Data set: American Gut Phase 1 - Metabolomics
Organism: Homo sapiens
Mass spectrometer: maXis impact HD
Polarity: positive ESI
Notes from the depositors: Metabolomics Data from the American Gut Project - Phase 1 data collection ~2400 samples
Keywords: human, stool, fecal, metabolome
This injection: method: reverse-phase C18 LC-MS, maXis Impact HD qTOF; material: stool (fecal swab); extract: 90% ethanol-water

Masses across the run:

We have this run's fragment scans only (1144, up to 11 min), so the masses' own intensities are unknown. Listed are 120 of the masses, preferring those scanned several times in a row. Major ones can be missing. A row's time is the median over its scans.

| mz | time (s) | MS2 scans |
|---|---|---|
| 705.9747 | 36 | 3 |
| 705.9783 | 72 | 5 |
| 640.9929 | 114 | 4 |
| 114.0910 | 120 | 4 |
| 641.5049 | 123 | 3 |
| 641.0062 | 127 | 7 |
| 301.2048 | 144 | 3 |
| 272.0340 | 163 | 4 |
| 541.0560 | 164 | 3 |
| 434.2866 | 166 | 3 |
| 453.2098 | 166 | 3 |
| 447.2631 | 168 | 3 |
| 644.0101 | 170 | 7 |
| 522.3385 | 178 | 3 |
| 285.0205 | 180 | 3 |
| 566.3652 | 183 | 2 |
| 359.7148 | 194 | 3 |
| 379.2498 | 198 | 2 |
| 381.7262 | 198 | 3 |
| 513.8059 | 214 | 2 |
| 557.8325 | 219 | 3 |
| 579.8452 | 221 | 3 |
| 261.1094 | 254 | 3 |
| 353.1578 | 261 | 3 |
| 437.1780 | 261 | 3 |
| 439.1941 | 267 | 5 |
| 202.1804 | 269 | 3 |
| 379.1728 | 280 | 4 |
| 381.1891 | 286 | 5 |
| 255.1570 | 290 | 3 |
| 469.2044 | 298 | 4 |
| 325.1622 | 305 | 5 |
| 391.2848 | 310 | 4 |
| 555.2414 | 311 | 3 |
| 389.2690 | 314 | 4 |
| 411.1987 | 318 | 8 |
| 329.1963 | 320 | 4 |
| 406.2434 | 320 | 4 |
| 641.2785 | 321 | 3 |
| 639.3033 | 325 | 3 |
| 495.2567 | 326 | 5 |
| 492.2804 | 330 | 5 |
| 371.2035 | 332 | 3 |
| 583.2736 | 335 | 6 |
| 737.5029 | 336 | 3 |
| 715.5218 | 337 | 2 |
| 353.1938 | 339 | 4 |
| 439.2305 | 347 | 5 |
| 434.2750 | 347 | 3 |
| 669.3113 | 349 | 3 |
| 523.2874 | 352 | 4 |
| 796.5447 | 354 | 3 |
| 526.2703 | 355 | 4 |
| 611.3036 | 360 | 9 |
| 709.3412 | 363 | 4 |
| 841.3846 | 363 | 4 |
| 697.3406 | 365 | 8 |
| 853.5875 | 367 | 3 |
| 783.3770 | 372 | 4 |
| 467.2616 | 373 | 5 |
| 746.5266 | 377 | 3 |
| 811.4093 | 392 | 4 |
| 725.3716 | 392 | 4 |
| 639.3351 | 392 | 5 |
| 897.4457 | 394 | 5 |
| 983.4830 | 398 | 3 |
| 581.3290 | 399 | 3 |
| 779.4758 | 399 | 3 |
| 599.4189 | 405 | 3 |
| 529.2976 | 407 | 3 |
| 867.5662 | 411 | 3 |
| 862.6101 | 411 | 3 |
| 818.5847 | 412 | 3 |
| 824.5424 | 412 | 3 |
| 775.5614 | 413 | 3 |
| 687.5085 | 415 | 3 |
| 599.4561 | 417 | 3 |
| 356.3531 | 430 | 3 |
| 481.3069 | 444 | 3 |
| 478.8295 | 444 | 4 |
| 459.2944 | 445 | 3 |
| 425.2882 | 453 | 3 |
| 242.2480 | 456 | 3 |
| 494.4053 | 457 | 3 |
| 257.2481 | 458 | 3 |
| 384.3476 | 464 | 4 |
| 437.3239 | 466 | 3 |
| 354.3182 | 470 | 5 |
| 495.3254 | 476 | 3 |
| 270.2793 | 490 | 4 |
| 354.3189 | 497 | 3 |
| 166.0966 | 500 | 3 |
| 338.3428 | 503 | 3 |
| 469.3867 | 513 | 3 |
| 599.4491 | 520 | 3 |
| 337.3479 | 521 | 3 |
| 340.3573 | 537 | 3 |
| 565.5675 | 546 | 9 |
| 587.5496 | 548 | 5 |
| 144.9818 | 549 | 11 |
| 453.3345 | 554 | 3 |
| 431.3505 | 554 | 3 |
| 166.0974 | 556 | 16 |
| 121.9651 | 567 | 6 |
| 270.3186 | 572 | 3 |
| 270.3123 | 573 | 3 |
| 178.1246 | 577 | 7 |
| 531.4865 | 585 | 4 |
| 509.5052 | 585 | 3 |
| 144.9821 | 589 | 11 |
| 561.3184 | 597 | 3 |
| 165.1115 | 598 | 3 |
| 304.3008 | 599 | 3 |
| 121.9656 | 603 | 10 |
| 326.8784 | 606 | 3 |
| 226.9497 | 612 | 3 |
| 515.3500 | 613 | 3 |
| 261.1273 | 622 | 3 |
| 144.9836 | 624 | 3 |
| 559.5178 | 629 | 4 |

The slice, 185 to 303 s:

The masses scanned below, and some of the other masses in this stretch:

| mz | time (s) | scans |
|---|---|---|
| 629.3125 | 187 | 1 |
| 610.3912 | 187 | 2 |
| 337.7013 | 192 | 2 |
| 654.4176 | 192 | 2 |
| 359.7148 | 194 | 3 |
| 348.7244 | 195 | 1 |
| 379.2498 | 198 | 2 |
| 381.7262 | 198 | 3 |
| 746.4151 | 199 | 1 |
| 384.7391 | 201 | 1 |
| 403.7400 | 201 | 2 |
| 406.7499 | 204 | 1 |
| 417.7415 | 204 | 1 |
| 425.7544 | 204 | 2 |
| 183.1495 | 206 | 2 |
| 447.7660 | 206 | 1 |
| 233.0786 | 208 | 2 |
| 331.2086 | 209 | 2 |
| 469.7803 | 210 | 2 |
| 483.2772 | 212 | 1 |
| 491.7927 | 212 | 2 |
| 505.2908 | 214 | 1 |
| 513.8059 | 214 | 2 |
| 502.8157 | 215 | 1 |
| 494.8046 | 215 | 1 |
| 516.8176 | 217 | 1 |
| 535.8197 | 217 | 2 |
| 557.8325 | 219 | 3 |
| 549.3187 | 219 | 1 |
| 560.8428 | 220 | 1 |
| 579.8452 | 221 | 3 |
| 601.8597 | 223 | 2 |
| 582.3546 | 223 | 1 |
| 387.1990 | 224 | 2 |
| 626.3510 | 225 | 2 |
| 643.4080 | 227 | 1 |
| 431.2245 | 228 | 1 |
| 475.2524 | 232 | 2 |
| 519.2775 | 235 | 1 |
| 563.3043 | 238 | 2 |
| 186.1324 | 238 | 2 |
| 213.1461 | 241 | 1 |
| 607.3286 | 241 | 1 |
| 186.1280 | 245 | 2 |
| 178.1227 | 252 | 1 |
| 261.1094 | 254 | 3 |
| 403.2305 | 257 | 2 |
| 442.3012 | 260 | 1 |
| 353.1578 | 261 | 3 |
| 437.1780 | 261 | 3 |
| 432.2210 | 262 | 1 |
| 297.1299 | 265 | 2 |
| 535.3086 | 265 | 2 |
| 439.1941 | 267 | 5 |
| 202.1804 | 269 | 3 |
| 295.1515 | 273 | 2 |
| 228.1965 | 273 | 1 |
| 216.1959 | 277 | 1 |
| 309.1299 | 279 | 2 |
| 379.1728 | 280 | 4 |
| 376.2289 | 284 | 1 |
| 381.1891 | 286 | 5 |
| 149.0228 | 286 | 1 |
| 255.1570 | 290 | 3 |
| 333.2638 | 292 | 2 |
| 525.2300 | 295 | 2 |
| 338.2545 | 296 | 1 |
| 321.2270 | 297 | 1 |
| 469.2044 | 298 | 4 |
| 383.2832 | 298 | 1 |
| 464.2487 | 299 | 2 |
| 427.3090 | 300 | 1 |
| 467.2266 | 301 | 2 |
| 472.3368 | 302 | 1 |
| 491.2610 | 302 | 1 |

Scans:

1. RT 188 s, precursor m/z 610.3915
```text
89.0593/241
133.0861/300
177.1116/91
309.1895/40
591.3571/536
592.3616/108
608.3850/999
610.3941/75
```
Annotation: Small ions: 133.0861 C6H13O3+, 89.0593 C4H9O2+. Formula: undetermined. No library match.

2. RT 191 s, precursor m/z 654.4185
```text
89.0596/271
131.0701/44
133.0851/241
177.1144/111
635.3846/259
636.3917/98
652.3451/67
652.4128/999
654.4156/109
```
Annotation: Tentative composition C28H62NO15+. The selected precursor is its M+2 isotope peak.

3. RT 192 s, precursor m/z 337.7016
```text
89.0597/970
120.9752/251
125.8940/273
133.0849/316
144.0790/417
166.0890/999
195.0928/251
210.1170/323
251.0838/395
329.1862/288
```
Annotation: Small ions: 89.0597 C4H9O2+. Formula: undetermined. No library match.

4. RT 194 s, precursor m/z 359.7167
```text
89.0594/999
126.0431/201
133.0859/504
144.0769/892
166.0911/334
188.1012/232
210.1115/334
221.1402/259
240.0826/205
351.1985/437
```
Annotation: Small ions: 133.0859 C6H13O3+, 89.0594 C4H9O2+. Formula: undetermined. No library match.

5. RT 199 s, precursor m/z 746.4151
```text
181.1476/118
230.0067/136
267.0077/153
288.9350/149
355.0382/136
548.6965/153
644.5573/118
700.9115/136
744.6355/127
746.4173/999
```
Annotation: Tentative composition C31H65NNaO17+. This ion alone may not settle the call.

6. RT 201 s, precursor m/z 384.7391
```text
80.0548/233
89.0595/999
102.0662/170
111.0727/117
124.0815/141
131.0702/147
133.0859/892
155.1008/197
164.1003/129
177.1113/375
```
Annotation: Small ions: 133.0859 C6H13O3+, 89.0595 C4H9O2+. Formula: undetermined. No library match.

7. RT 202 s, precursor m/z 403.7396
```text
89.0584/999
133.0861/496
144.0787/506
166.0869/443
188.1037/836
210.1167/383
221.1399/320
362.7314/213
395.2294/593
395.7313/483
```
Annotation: Small ions: 166.0869 C9H12NO2+, 133.0861 C6H13O3+. Formula: undetermined. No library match.

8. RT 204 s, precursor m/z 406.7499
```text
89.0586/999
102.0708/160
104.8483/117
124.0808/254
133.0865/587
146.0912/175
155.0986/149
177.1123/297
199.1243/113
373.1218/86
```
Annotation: Small ions: 146.0912 C5H12N3O2+, 133.0865 C6H13O3+, 89.0586 C4H9O2+. Formula: undetermined. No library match.

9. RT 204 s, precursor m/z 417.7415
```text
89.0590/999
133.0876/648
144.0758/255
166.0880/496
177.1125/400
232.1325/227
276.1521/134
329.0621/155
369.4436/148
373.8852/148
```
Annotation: Small ions: 144.0758 C5H10N3O2+, 89.0590 C4H9O2+. Formula: undetermined. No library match.

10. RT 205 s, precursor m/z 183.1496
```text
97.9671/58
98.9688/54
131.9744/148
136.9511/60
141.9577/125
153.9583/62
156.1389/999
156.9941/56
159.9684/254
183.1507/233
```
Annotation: Mass differences fit HCN to 156.1389. Ion C10H19N2O+, likely [M+H]+ of C10H18N2O; structure open.

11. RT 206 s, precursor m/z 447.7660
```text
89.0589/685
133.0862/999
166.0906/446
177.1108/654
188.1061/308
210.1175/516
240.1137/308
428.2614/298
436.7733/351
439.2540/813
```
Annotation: Small ions: 133.0862 C6H13O3+, 89.0589 C4H9O2+. Formula: undetermined. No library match.

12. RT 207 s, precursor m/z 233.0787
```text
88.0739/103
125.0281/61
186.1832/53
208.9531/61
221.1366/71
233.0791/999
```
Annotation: Tentative composition C11H14NaO4+. A better scan would help confirm this.

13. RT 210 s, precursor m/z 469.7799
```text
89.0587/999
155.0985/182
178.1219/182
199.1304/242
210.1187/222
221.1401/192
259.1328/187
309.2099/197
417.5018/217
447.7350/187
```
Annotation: Small ions: 89.0587 C4H9O2+. Formula: undetermined. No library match.

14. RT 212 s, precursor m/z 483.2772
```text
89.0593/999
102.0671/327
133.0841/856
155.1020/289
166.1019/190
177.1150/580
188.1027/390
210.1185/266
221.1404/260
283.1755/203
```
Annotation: Small ions: 89.0593 C4H9O2+. Formula: undetermined. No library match.

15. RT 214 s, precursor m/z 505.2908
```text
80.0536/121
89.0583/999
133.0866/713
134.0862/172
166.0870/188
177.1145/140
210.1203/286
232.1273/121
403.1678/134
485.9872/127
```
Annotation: Small ions: 166.0870 C9H12NO2+, 133.0866 C6H13O3+. Formula: undetermined. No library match.

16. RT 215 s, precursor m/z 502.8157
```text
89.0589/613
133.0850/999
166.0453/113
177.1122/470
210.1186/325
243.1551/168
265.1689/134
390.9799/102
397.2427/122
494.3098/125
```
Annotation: Small ions: 89.0589 C4H9O2+. Formula: undetermined. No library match.

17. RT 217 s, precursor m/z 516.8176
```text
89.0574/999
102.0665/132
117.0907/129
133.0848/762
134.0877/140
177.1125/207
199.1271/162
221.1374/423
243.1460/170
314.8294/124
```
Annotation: Formula: undetermined. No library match.

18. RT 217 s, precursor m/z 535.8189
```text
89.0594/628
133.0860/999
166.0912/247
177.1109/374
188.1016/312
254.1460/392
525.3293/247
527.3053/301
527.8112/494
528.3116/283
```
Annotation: Small ions: 133.0860 C6H13O3+, 89.0594 C4H9O2+. Formula: undetermined. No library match.

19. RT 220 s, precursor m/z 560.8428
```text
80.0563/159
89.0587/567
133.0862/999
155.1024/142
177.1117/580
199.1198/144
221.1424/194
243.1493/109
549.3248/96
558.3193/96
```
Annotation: Small ions: 133.0862 C6H13O3+, 89.0587 C4H9O2+. Formula: undetermined. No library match.

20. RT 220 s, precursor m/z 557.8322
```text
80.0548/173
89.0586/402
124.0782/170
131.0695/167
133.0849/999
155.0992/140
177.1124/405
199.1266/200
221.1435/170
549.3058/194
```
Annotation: Small ions: 89.0586 C4H9O2+. Formula: undetermined. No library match.

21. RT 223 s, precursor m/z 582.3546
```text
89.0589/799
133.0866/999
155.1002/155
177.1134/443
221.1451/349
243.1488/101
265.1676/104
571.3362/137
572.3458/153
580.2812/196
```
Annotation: Small ions: 133.0866 C6H13O3+, 89.0589 C4H9O2+. Tentative formulas, best first: C31H53NO7P+, score 0.26. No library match.

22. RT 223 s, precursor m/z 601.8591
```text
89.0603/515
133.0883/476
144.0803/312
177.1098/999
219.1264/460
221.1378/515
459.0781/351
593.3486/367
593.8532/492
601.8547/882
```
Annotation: Small ions: 144.0803 C10H10N+, 89.0603 C4H9O2+. Formula: undetermined. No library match.

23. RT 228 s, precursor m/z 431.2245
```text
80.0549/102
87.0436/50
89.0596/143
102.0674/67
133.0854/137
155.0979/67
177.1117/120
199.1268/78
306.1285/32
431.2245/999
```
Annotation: Small ions: 89.0596 C4H9O2+, 87.0436 C4H7O2+. Formula: undetermined. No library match.

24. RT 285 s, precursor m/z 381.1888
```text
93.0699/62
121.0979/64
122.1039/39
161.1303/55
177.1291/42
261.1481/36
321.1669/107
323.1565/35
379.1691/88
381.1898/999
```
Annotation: Mass differences fit C2H4O2 to 321.1669. Tentative composition C18H30NaO7+.

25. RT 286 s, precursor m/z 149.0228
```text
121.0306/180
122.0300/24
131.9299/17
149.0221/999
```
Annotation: Tentative composition C8H5O3+. Possibly formed in the source.

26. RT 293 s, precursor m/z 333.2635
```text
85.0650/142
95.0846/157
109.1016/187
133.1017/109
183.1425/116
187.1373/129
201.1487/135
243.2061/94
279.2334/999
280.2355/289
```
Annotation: Tentative composition C18H37O5+.

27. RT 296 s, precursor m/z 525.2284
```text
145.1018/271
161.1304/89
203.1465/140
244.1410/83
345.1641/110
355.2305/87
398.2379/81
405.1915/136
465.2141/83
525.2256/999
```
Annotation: Mass differences fit C6H12O6 to 345.1641. Small ions: 145.1018 C11H13+. Formula: undetermined. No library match.

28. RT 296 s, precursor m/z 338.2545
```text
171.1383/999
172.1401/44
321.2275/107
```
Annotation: Mass differences fit NH3 to 321.2275. Tentatively 2-[2-[2-(2-hydroxyethoxy)ethoxy]ethoxy]ethyl octanoate, CCCCCCCC(=O)OCCOCCOCCOCCO (C16H32O6, [M+NH4]+). Class: Fatty Acyls.
Ranked candidates for C16H32O6 [M+NH4]+: 2-[2-[2-(2-hydroxyethoxy)ethoxy]ethoxy]ethyl octanoate, CCCCCCCC(=O)OCCOCCOCCOCCO, p=70% | CCCCC(CC)C(=O)OCCOCCOCCOCCO, p=4% | other, p=26%

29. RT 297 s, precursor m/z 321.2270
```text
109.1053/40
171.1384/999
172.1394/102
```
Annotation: Elutes with scan 28, and together they fit one molecule, C16H32O6, as [M+NH4]+ there and [M+H]+ here. [M+H]+ of C16H32O6, probably 2-[2-[2-(2-hydroxyethoxy)ethoxy]ethoxy]ethyl octanoate, CCCCCCCC(=O)OCCOCCOCCOCCO. Class: Fatty Acyls. A better scan would help confirm this.
Ranked candidates for C16H32O6 [M+H]+: 2-[2-[2-(2-hydroxyethoxy)ethoxy]ethoxy]ethyl octanoate, CCCCCCCC(=O)OCCOCCOCCOCCO, p=74% | other, p=26%

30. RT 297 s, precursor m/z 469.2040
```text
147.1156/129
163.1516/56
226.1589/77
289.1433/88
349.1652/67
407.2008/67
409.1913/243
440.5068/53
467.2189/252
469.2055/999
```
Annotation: Tentative composition C21H34NaO10+. A better scan would help confirm this.

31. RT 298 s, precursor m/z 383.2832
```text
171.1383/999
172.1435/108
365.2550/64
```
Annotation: Ion C18H40NO7+, likely [M+NH4]+ of C18H36O7; structure open. The selected precursor is its M+1 isotope peak.

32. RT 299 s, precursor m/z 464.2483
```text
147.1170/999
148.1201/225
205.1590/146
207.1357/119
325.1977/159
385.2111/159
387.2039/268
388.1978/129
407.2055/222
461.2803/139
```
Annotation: Ion C21H38NO10+, likely [M+NH4]+ of C21H34O10; structure open. A better scan would help confirm this.

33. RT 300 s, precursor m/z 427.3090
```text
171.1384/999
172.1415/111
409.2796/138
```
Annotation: Small ions: 171.1384 C10H19O2+. Tentative formulas, best first: C22H43N4O2S+, score 0.19; C25H39N4O2+, score 0.17. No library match.

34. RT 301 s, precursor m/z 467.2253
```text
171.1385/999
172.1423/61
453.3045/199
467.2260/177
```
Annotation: Tentative composition C22H36NaO9+. A better scan would help confirm this.

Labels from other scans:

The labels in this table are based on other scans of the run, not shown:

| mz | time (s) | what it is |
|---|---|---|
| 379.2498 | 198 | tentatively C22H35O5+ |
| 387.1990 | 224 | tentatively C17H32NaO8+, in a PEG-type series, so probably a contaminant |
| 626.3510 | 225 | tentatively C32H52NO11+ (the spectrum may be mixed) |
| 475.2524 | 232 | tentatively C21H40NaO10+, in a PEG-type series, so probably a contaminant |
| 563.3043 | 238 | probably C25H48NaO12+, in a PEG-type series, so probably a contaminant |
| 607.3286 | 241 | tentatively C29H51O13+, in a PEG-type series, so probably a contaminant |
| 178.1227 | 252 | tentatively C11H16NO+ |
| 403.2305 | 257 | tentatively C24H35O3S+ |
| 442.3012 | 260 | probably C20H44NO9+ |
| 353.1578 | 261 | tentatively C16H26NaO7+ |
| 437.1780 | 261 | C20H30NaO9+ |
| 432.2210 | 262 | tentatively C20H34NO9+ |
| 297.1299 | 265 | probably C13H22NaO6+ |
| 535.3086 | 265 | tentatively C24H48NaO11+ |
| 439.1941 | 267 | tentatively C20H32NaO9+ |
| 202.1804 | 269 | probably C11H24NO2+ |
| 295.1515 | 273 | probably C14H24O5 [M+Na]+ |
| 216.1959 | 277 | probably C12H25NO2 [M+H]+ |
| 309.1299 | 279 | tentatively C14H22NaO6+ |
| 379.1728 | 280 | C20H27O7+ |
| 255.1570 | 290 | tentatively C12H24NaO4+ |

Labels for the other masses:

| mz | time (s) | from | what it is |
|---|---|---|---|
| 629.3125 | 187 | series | probably an ethoxylated polymer, one of a series with steps of C2H4O |
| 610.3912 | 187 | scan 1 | unassigned |
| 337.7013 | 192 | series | probably an ethoxylated polymer, one of a series with steps of C2H4O |
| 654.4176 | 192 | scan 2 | perhaps an isotope peak of C28H62NO15+ |
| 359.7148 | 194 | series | probably an ethoxylated polymer, one of a series with steps of C2H4O |
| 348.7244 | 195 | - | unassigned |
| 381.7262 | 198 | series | probably an ethoxylated polymer, one of a series with steps of C2H4O |
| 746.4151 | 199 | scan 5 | tentatively C31H65NNaO17+ |
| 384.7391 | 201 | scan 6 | unassigned |
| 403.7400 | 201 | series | probably an ethoxylated polymer, one of a series with steps of C2H4O |
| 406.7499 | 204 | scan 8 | unassigned |
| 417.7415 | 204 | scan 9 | unassigned |
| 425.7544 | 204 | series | probably an ethoxylated polymer, one of a series with steps of C2H4O |
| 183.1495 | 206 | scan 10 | probably C10H18N2O [M+H]+ |
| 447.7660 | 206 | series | probably an ethoxylated polymer, one of a series with steps of C2H4O |
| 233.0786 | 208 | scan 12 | tentatively C11H14NaO4+ |
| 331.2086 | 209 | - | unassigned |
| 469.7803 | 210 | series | probably an ethoxylated polymer, one of a series with steps of C2H4O |
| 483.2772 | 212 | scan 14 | unassigned |
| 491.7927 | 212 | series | probably an ethoxylated polymer, one of a series with steps of C2H4O |
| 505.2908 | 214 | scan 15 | unassigned |
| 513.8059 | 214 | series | probably an ethoxylated polymer, one of a series with steps of C2H4O |
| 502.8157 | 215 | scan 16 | unassigned |
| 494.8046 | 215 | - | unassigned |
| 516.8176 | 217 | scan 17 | unassigned |
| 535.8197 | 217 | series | probably an ethoxylated polymer, one of a series with steps of C2H4O |
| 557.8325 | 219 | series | probably an ethoxylated polymer, one of a series with steps of C2H4O |
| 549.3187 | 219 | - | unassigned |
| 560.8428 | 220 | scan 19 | unassigned |
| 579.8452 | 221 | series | probably an ethoxylated polymer, one of a series with steps of C2H4O |
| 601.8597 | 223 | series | probably an ethoxylated polymer, one of a series with steps of C2H4O |
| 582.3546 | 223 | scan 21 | unassigned |
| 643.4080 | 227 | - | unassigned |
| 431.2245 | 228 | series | probably an ethoxylated polymer, one of a series with steps of C2H4O |
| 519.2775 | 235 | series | probably an ethoxylated polymer, one of a series with steps of C2H4O |
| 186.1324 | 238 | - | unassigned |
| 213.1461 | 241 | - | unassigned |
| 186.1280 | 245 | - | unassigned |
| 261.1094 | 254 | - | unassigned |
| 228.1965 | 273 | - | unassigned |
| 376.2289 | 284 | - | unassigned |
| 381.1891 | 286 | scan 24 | tentatively C18H30NaO7+ |
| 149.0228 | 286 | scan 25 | tentatively C8H5O3+ |
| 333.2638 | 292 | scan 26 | tentatively C18H37O5+ |
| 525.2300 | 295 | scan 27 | unassigned |
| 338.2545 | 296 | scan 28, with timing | probably [M+NH4]+ of the molecule that gives 321.2270 (C16H32O6), usually a lab contaminant |
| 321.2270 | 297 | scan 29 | likely 2-[2-[2-(2-hydroxyethoxy)ethoxy]ethoxy]ethyl octanoate, C16H32O6 [M+H]+, usually a lab contaminant |
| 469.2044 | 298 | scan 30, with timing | probably [M+Na]+ of the molecule that gives 464.2487 (C21H34O10) |
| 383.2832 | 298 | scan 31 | perhaps an isotope peak of C18H40NO7+ |
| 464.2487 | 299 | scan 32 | probably C21H34O10 [M+NH4]+ |
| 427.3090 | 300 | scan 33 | unassigned |
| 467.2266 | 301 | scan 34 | tentatively C22H36NaO9+ |
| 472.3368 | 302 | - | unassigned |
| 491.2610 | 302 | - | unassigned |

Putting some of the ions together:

- At 297 s, 2 masses probably come from one molecule, likely 2-[2-[2-(2-hydroxyethoxy)ethoxy]ethoxy]ethyl octanoate (C16H32O6), usually a lab contaminant: 321.2270 [M+H]+ and 338.2545 [M+NH4]+.
- At 299 s, 2 masses probably come from one molecule, C21H34O10: 464.2487 [M+NH4]+ and 469.2044 [M+Na]+.